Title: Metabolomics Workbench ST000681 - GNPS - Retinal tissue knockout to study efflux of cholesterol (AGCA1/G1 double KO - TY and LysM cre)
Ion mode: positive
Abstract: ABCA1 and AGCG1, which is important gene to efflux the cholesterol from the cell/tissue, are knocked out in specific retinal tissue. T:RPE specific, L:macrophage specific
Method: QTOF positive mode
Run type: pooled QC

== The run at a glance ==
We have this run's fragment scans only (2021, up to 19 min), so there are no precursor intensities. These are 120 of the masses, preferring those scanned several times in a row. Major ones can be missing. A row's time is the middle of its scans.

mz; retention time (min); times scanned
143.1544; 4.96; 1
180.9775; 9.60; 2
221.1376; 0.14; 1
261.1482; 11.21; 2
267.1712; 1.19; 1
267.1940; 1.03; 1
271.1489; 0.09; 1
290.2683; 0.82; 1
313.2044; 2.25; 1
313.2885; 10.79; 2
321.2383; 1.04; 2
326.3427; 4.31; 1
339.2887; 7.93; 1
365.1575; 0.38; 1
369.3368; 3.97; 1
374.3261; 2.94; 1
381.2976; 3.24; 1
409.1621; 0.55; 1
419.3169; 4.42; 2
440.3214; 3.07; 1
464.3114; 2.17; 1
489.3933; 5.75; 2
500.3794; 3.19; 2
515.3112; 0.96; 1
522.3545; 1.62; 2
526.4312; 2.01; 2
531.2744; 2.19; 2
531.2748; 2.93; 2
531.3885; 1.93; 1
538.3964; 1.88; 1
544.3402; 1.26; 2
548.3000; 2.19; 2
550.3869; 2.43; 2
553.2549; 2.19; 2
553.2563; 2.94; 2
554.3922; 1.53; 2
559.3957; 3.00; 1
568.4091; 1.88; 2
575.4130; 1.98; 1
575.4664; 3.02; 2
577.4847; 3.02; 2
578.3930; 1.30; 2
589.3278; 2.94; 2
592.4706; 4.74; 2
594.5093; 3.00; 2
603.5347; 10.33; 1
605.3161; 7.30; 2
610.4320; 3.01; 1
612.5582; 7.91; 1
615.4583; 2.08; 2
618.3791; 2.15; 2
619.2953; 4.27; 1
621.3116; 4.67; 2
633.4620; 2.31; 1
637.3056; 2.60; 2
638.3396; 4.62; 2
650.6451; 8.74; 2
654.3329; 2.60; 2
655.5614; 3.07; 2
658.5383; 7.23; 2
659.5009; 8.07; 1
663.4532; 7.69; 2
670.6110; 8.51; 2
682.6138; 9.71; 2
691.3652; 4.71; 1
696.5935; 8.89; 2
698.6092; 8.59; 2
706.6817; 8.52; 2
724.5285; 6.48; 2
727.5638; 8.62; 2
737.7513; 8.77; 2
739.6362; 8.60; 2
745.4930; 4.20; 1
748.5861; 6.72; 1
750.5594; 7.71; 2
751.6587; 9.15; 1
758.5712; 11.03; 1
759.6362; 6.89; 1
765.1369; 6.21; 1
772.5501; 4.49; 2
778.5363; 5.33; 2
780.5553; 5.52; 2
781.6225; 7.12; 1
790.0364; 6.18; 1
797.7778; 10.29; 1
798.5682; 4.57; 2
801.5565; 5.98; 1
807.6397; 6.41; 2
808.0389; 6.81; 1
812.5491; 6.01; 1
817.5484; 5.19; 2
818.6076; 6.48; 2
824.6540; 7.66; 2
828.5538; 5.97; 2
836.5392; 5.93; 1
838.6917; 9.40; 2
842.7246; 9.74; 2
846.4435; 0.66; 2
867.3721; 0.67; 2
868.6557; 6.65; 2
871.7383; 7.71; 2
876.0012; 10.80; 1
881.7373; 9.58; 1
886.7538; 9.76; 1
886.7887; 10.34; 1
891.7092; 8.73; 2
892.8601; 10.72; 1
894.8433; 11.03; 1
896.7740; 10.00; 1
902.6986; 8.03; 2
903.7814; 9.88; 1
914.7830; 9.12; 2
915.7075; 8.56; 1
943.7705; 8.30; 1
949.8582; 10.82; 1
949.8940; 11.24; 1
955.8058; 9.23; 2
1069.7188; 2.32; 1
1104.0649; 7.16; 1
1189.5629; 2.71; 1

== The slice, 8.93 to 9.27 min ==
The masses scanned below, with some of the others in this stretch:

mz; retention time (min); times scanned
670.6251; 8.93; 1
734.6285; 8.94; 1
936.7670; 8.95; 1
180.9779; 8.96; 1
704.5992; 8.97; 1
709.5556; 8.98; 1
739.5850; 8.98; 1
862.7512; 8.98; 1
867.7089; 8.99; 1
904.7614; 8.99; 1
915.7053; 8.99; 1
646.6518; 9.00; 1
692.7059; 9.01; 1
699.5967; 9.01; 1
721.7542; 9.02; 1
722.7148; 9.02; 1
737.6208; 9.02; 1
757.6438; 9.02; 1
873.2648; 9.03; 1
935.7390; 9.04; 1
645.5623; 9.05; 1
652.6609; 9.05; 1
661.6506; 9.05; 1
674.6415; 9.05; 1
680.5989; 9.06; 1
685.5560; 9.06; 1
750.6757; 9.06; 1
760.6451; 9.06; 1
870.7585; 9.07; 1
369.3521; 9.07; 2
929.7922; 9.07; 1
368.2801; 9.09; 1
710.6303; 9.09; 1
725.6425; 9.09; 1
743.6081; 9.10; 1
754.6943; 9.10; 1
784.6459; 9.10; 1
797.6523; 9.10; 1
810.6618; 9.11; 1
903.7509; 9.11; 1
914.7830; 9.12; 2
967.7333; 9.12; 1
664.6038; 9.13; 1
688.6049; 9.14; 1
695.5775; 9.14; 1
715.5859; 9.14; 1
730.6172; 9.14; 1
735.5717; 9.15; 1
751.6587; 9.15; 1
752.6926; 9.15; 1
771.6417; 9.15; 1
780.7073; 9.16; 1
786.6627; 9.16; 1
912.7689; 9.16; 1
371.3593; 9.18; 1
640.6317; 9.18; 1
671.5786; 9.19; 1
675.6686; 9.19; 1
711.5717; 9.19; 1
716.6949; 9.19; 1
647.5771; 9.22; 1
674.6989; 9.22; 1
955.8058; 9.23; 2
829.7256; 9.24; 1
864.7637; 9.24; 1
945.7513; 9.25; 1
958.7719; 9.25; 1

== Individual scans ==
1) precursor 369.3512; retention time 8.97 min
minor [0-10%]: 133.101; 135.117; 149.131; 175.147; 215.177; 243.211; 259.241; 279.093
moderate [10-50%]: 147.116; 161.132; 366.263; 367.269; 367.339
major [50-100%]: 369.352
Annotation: Ion formula probably C27H45+. Confidence 0.84.
Annotated peaks:
  133.101 C10H13+
  135.117 C10H15+
  147.116 C11H15+
  149.131 C11H17+
  161.132 C12H17+
  175.147 C13H19+ (C14H26 lost)
  215.177 C16H23+ (C11H22 lost)
  243.211 C18H27+ (C9H18 lost)
  259.241 C19H31+ (C8H14 lost)
  369.352 C27H45+ (precursor)

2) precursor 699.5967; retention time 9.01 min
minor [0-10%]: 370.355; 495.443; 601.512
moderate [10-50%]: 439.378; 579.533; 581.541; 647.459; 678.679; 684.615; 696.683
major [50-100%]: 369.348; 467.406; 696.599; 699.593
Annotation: Likely inorganic or metal-containing ion. This scan alone may not settle the call. Confidence 0.78.

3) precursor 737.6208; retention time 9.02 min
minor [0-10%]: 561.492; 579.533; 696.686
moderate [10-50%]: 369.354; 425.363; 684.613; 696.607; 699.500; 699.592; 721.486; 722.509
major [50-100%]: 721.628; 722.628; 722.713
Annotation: Ion formula probably C47H81N2O4+. Another ion of the same compound would help confirm this. Much of the strong signal is not assigned to this ion.

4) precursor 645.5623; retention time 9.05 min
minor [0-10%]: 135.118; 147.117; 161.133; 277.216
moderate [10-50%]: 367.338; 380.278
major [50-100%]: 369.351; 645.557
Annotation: Tentatively the lipid CE 18:4 (C45H72O2, [M+H]+). Confidence 0.59.
Annotated peaks:
  135.118 C10H15+
  147.117 C11H15+
  161.133 C12H17+
  277.216 C18H29O2+
  369.351 C27H45+
  645.557 C45H73O2+ (precursor)

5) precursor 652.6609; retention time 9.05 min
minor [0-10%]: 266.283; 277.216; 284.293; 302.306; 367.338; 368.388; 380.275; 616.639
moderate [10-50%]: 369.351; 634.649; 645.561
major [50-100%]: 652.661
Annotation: Ion C42H86NO3+, likely [M+H]+ of C42H85NO3; structure open.

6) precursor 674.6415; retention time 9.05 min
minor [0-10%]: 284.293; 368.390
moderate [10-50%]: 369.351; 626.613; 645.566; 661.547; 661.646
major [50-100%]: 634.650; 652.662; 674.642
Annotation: Elutes with scan 5, and the two masses fit one molecule, C42H85NO3, as [M+H]+ there and [M+Na]+ here. That would make the ion C42H85NNaO3+.

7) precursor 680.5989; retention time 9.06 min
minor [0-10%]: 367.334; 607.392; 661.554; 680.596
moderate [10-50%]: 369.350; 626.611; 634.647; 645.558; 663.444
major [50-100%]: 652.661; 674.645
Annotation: Ion formula probably C45H78NO3+. Much of the strong signal is not assigned to this ion.

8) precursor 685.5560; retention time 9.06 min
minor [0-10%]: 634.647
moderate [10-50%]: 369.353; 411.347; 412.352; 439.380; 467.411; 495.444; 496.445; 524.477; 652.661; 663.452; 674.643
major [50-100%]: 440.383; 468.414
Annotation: Ion formula probably C45H74NaO3+. Another ion of the same compound would help confirm this. Much of the strong signal is not assigned to this ion.

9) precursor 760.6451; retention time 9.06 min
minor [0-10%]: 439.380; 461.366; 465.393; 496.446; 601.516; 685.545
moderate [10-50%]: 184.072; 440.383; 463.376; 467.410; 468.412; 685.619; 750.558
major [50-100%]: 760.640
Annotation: Ion formula probably C47H86NO6+. Confidence 0.74.
Annotated peaks:
  439.380 C27H51O4+
  463.376 C29H51O4+
  465.393 C29H53O4+
  467.410 C29H55O4+
  601.516 C39H69O4+ (C8H17NO2 lost)
  760.640 C47H86NO6+ (precursor)

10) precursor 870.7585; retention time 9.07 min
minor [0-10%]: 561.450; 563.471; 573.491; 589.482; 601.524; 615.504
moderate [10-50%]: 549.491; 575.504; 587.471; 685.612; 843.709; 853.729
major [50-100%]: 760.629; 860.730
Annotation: Ion formula probably C55H100NO6+. Much of the strong signal is not assigned to this ion.

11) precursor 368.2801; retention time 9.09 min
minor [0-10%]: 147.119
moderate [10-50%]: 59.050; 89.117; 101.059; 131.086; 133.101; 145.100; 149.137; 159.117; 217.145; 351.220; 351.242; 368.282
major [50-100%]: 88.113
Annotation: Ion formula probably C21H38NO4+. Confidence 0.86. Likely class: Steroids and steroid derivatives.
Annotated peaks:
  88.113 C5H14N+
  101.059 C5H9O2+
  131.086 C10H11+
  133.101 C10H13+
  145.100 C11H13+
  159.117 C12H15+
  217.145 C11H21O4+ (C10H17N lost)
  368.282 C21H38NO4+ (precursor)

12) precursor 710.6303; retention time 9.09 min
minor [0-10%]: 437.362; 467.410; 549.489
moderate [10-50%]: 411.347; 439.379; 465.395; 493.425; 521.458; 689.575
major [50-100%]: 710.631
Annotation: [M+NH4]+ of TG 40:1, C43H80O6 (rule-based lipid annotation). Only the total of carbons and double bonds is known.
Annotated peaks:
  411.347 C25H47O4+
  437.362 C27H49O4+
  439.379 C27H51O4+
  465.395 C29H53O4+
  467.410 C29H55O4+
  493.425 C31H57O4+
  521.458 C33H61O4+ (C10H23NO2 lost)
  549.489 C35H65O4+ (C8H19NO2 lost)
  710.631 C43H84NO6+ (precursor)

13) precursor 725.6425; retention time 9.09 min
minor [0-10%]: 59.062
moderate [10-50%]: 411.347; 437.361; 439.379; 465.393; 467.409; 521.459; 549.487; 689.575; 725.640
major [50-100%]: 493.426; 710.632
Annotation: Ion formula probably C43H85N2O6+. Another ion of the same compound would help confirm this. Confidence 0.53.
Annotated peaks:
  411.347 C25H47O4+
  439.379 C27H51O4+
  465.393 C29H53O4+
  467.409 C29H55O4+
  493.426 C31H57O4+
  521.459 C33H61O4+
  725.640 C43H85N2O6+ (precursor)

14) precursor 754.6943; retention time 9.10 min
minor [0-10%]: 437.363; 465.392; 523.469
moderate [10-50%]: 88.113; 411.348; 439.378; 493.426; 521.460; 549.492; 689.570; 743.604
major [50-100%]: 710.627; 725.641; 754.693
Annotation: Composition C46H92NO6+; not identified further.

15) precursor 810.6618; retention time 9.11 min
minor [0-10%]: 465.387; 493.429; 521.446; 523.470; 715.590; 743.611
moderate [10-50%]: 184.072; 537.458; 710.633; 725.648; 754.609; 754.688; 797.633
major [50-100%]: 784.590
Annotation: Ion formula probably C51H88NO6+. This scan alone may not settle the call.

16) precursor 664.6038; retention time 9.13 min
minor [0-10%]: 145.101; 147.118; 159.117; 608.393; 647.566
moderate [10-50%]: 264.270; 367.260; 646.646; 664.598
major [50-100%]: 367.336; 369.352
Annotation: Fragments are those of a cholesteryl ester. Mass fits CE 18:3, C45H74O2, as [M+NH4]+. The chain is known only by its carbons and double bonds.
Annotated peaks:
  145.101 C11H13+
  147.118 C11H15+
  159.117 C12H15+
  264.270 C18H34N+
  367.260 C25H35O2+
  367.336 C27H43+
  369.352 C27H45+
  664.598 C45H78NO2+ (precursor)

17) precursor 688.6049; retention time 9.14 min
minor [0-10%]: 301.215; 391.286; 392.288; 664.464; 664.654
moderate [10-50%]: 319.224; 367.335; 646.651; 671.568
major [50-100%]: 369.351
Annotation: Ion formula probably C47H78NO2+. Confidence 0.65.
Annotated peaks:
  301.215 C20H29O2+
  367.335 C27H43+
  369.351 C27H45+

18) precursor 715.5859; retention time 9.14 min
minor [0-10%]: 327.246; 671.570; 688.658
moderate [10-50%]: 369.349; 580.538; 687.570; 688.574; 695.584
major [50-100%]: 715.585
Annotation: Appears at about the same time as scan 12, and the two masses fit one molecule, C43H80O6, as [M+NH4]+ there and [M+Na]+ here. So this ion is probably C43H80NaO6+.

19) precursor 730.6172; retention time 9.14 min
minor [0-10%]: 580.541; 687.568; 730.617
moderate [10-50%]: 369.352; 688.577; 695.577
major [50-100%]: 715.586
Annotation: Ion formula probably C49H80NO3+. Confidence 0.53.
Annotated peaks:
  369.352 C27H45+
  580.541 C40H70NO+ (C9H10O2 lost)
  687.568 C47H75O3+ (C2H5N lost)
  695.577 C49H75O2+ (H2O + NH3 lost)
  730.617 C49H80NO3+ (precursor)

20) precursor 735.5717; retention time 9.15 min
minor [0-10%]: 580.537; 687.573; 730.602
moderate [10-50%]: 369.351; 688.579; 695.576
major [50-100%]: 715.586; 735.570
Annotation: Ion formula probably C49H76NaO3+. Another ion of the same compound would help confirm this.

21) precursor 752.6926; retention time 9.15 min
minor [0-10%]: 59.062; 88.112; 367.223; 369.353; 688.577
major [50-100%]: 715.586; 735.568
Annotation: Low-mass fragments fit 88.112 C5H14N+, 59.062 C2H7N2+.

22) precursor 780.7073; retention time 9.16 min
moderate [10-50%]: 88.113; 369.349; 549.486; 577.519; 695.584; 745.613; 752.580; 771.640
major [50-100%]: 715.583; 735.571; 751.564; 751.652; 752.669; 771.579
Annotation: Ion formula probably C48H94NO6+. Much of the strong signal is not assigned to this ion.

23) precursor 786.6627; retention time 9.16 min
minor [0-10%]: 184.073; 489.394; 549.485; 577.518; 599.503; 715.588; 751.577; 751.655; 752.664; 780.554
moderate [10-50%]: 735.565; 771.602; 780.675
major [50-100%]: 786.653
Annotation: triacylglycerol; TG 46:5; C49H84O6; [M+NH4]+.
Annotated peaks:
  489.394 C31H53O4+
  549.485 C35H65O4+
  577.518 C37H69O4+
  599.503 C39H67O4+ (C10H21NO2 lost)
  715.588 C45H79O6+ (C4H9N lost)
  786.653 C49H88NO6+ (precursor)

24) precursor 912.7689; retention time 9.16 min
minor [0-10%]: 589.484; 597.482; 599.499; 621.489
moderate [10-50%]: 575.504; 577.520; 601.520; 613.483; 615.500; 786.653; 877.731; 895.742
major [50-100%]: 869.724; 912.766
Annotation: Composition C57H102NO7+; not identified further. Confidence 0.93.
Annotated peaks:
  575.504 C37H67O4+
  577.520 C37H69O4+
  589.484 C37H65O5+
  597.482 C39H65O4+
  599.499 C39H67O4+
  601.520 C39H69O4+
  613.483 C39H65O5+
  615.500 C39H67O5+
  786.653 C49H88NO6+ (C8H14O lost)
  869.724 C55H97O7+ (C2H5N lost)
  877.731 C57H97O6+ (H2O + NH3 lost)
  895.742 C57H99O7+ (NH3 lost)
  912.766 C57H102NO7+ (precursor)

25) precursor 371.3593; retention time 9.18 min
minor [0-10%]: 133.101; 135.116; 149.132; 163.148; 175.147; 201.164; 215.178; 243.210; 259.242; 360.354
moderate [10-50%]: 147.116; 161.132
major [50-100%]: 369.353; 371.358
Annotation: Ion formula probably C27H45+. The selected precursor is its M+2 isotope peak. Confidence 0.72.

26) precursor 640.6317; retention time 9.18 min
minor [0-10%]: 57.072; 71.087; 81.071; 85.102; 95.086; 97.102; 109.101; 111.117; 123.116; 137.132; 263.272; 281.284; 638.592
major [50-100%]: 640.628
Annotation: Low-mass fragments fit 123.116 C9H15+, 111.117 C8H15+, 109.101 C8H13+, 97.102 C7H13+, 95.086 C7H11+, 85.102 C6H13+, 81.071 C6H9+, 71.087 C5H11+.

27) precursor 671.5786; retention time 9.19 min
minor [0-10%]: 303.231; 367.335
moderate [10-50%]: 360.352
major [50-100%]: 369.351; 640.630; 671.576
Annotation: Tentatively the lipid CE 20:5 (C47H74O2, [M+H]+).

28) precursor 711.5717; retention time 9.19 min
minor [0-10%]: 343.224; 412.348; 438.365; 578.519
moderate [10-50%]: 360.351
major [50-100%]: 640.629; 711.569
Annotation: Ion formula probably C47H76NaO3+. Another ion of the same compound would help confirm this.

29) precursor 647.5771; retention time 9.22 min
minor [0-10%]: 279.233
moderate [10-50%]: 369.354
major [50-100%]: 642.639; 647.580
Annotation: Ion formula probably C45H75O2+.

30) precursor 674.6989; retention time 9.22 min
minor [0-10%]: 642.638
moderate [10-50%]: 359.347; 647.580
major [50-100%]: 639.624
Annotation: Likely inorganic or metal-containing ion. This scan alone may not settle the call. Confidence 0.72.

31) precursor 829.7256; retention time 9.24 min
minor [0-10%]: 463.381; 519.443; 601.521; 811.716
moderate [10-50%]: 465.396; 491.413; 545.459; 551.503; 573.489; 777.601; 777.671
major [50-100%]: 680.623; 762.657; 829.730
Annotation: Ion formula probably C53H97O6+. Confidence 0.56.
Annotated peaks:
  463.381 C29H51O4+
  465.396 C29H53O4+
  491.413 C31H55O4+
  519.443 C33H59O4+
  545.459 C35H61O4+
  551.503 C35H67O4+
  573.489 C37H65O4+
  601.521 C39H69O4+
  777.671 C52H89O4+
  811.716 C53H95O5+ (H2O lost)
  829.730 C53H97O6+ (precursor)

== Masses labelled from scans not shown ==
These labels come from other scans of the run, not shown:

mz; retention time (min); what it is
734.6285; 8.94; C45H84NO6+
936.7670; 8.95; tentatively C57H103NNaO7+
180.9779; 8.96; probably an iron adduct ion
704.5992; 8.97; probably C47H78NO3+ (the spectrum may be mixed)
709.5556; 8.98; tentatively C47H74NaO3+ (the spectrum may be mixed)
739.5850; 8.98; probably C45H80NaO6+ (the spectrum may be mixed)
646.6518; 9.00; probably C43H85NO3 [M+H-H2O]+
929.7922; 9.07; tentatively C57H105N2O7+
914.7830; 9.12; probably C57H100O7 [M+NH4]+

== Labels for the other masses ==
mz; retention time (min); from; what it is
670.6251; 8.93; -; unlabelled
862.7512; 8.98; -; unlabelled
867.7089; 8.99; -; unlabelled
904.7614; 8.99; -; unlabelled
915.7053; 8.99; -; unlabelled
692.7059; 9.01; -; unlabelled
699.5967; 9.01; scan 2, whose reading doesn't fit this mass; unlabelled
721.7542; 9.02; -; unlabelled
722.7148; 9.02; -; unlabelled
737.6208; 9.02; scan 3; tentatively C47H81N2O4+ (the spectrum may be mixed)
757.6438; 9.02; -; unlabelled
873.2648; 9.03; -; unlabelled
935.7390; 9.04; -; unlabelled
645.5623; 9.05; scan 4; tentatively CE 18:4, C45H72O2 [M+H]+
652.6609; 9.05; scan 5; probably C42H85NO3 [M+H]+
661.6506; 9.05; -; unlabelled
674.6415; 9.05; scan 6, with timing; probably [M+Na]+ of the molecule that gives 652.6609 (C42H85NO3)
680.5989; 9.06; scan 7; tentatively C45H78NO3+ (the spectrum may be mixed)
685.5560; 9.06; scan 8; tentatively C45H74NaO3+ (the spectrum may be mixed)
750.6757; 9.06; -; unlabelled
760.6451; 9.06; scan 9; tentatively C47H86NO6+
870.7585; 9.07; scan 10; tentatively C55H100NO6+ (the spectrum may be mixed)
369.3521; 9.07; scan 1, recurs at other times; tentatively C27H45+ (perhaps background, or a peak's tail)
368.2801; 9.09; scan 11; tentatively C21H38NO4+
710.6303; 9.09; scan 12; TG 40:1, C43H80O6 [M+NH4]+
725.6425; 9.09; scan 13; tentatively C43H85N2O6+
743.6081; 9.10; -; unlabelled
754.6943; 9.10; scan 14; probably C46H92NO6+
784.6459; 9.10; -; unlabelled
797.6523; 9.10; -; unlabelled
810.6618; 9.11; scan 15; tentatively C51H88NO6+
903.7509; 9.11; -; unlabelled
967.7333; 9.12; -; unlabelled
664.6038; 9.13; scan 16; CE 18:3, C45H74O2 [M+NH4]+
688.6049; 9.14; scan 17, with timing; probably [M+NH4]+ of the molecule that gives 671.5786 (tentatively CE 20:5)
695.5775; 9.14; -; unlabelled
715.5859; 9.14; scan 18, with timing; probably [M+Na]+ of the molecule that gives 710.6303 (TG 40:1)
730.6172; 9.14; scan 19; tentatively C49H80NO3+
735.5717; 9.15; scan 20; tentatively C49H76NaO3+
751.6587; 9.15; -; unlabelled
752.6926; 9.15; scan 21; unlabelled
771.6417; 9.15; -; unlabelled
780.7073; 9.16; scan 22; tentatively C48H94NO6+ (the spectrum may be mixed)
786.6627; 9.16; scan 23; TG 46:5, C49H84O6 [M+NH4]+
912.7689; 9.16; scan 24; C57H102NO7+
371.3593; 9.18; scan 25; perhaps an isotope peak of C27H45+
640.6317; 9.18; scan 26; unlabelled
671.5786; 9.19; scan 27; tentatively CE 20:5, C47H74O2 [M+H]+
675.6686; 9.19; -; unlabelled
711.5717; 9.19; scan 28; tentatively C47H76NaO3+
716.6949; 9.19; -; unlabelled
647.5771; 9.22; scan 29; tentatively C45H75O2+
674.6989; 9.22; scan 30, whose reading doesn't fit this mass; unlabelled
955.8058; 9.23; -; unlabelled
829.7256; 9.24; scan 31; tentatively C53H97O6+
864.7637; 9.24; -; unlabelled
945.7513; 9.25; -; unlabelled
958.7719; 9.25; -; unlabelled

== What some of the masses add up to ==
- At 9.05 min, 2 masses probably come from one molecule, C42H85NO3: 652.6609 [M+H]+ and 674.6415 [M+Na]+.
- At 9.09 min, 2 masses probably come from one molecule, TG 40:1 (C43H80O6): 710.6303 [M+NH4]+ and 715.5859 [M+Na]+.
- At 9.19 min, 2 masses probably come from one molecule, tentatively CE 20:5 (C47H74O2): 671.5786 [M+H]+ and 688.6049 [M+NH4]+.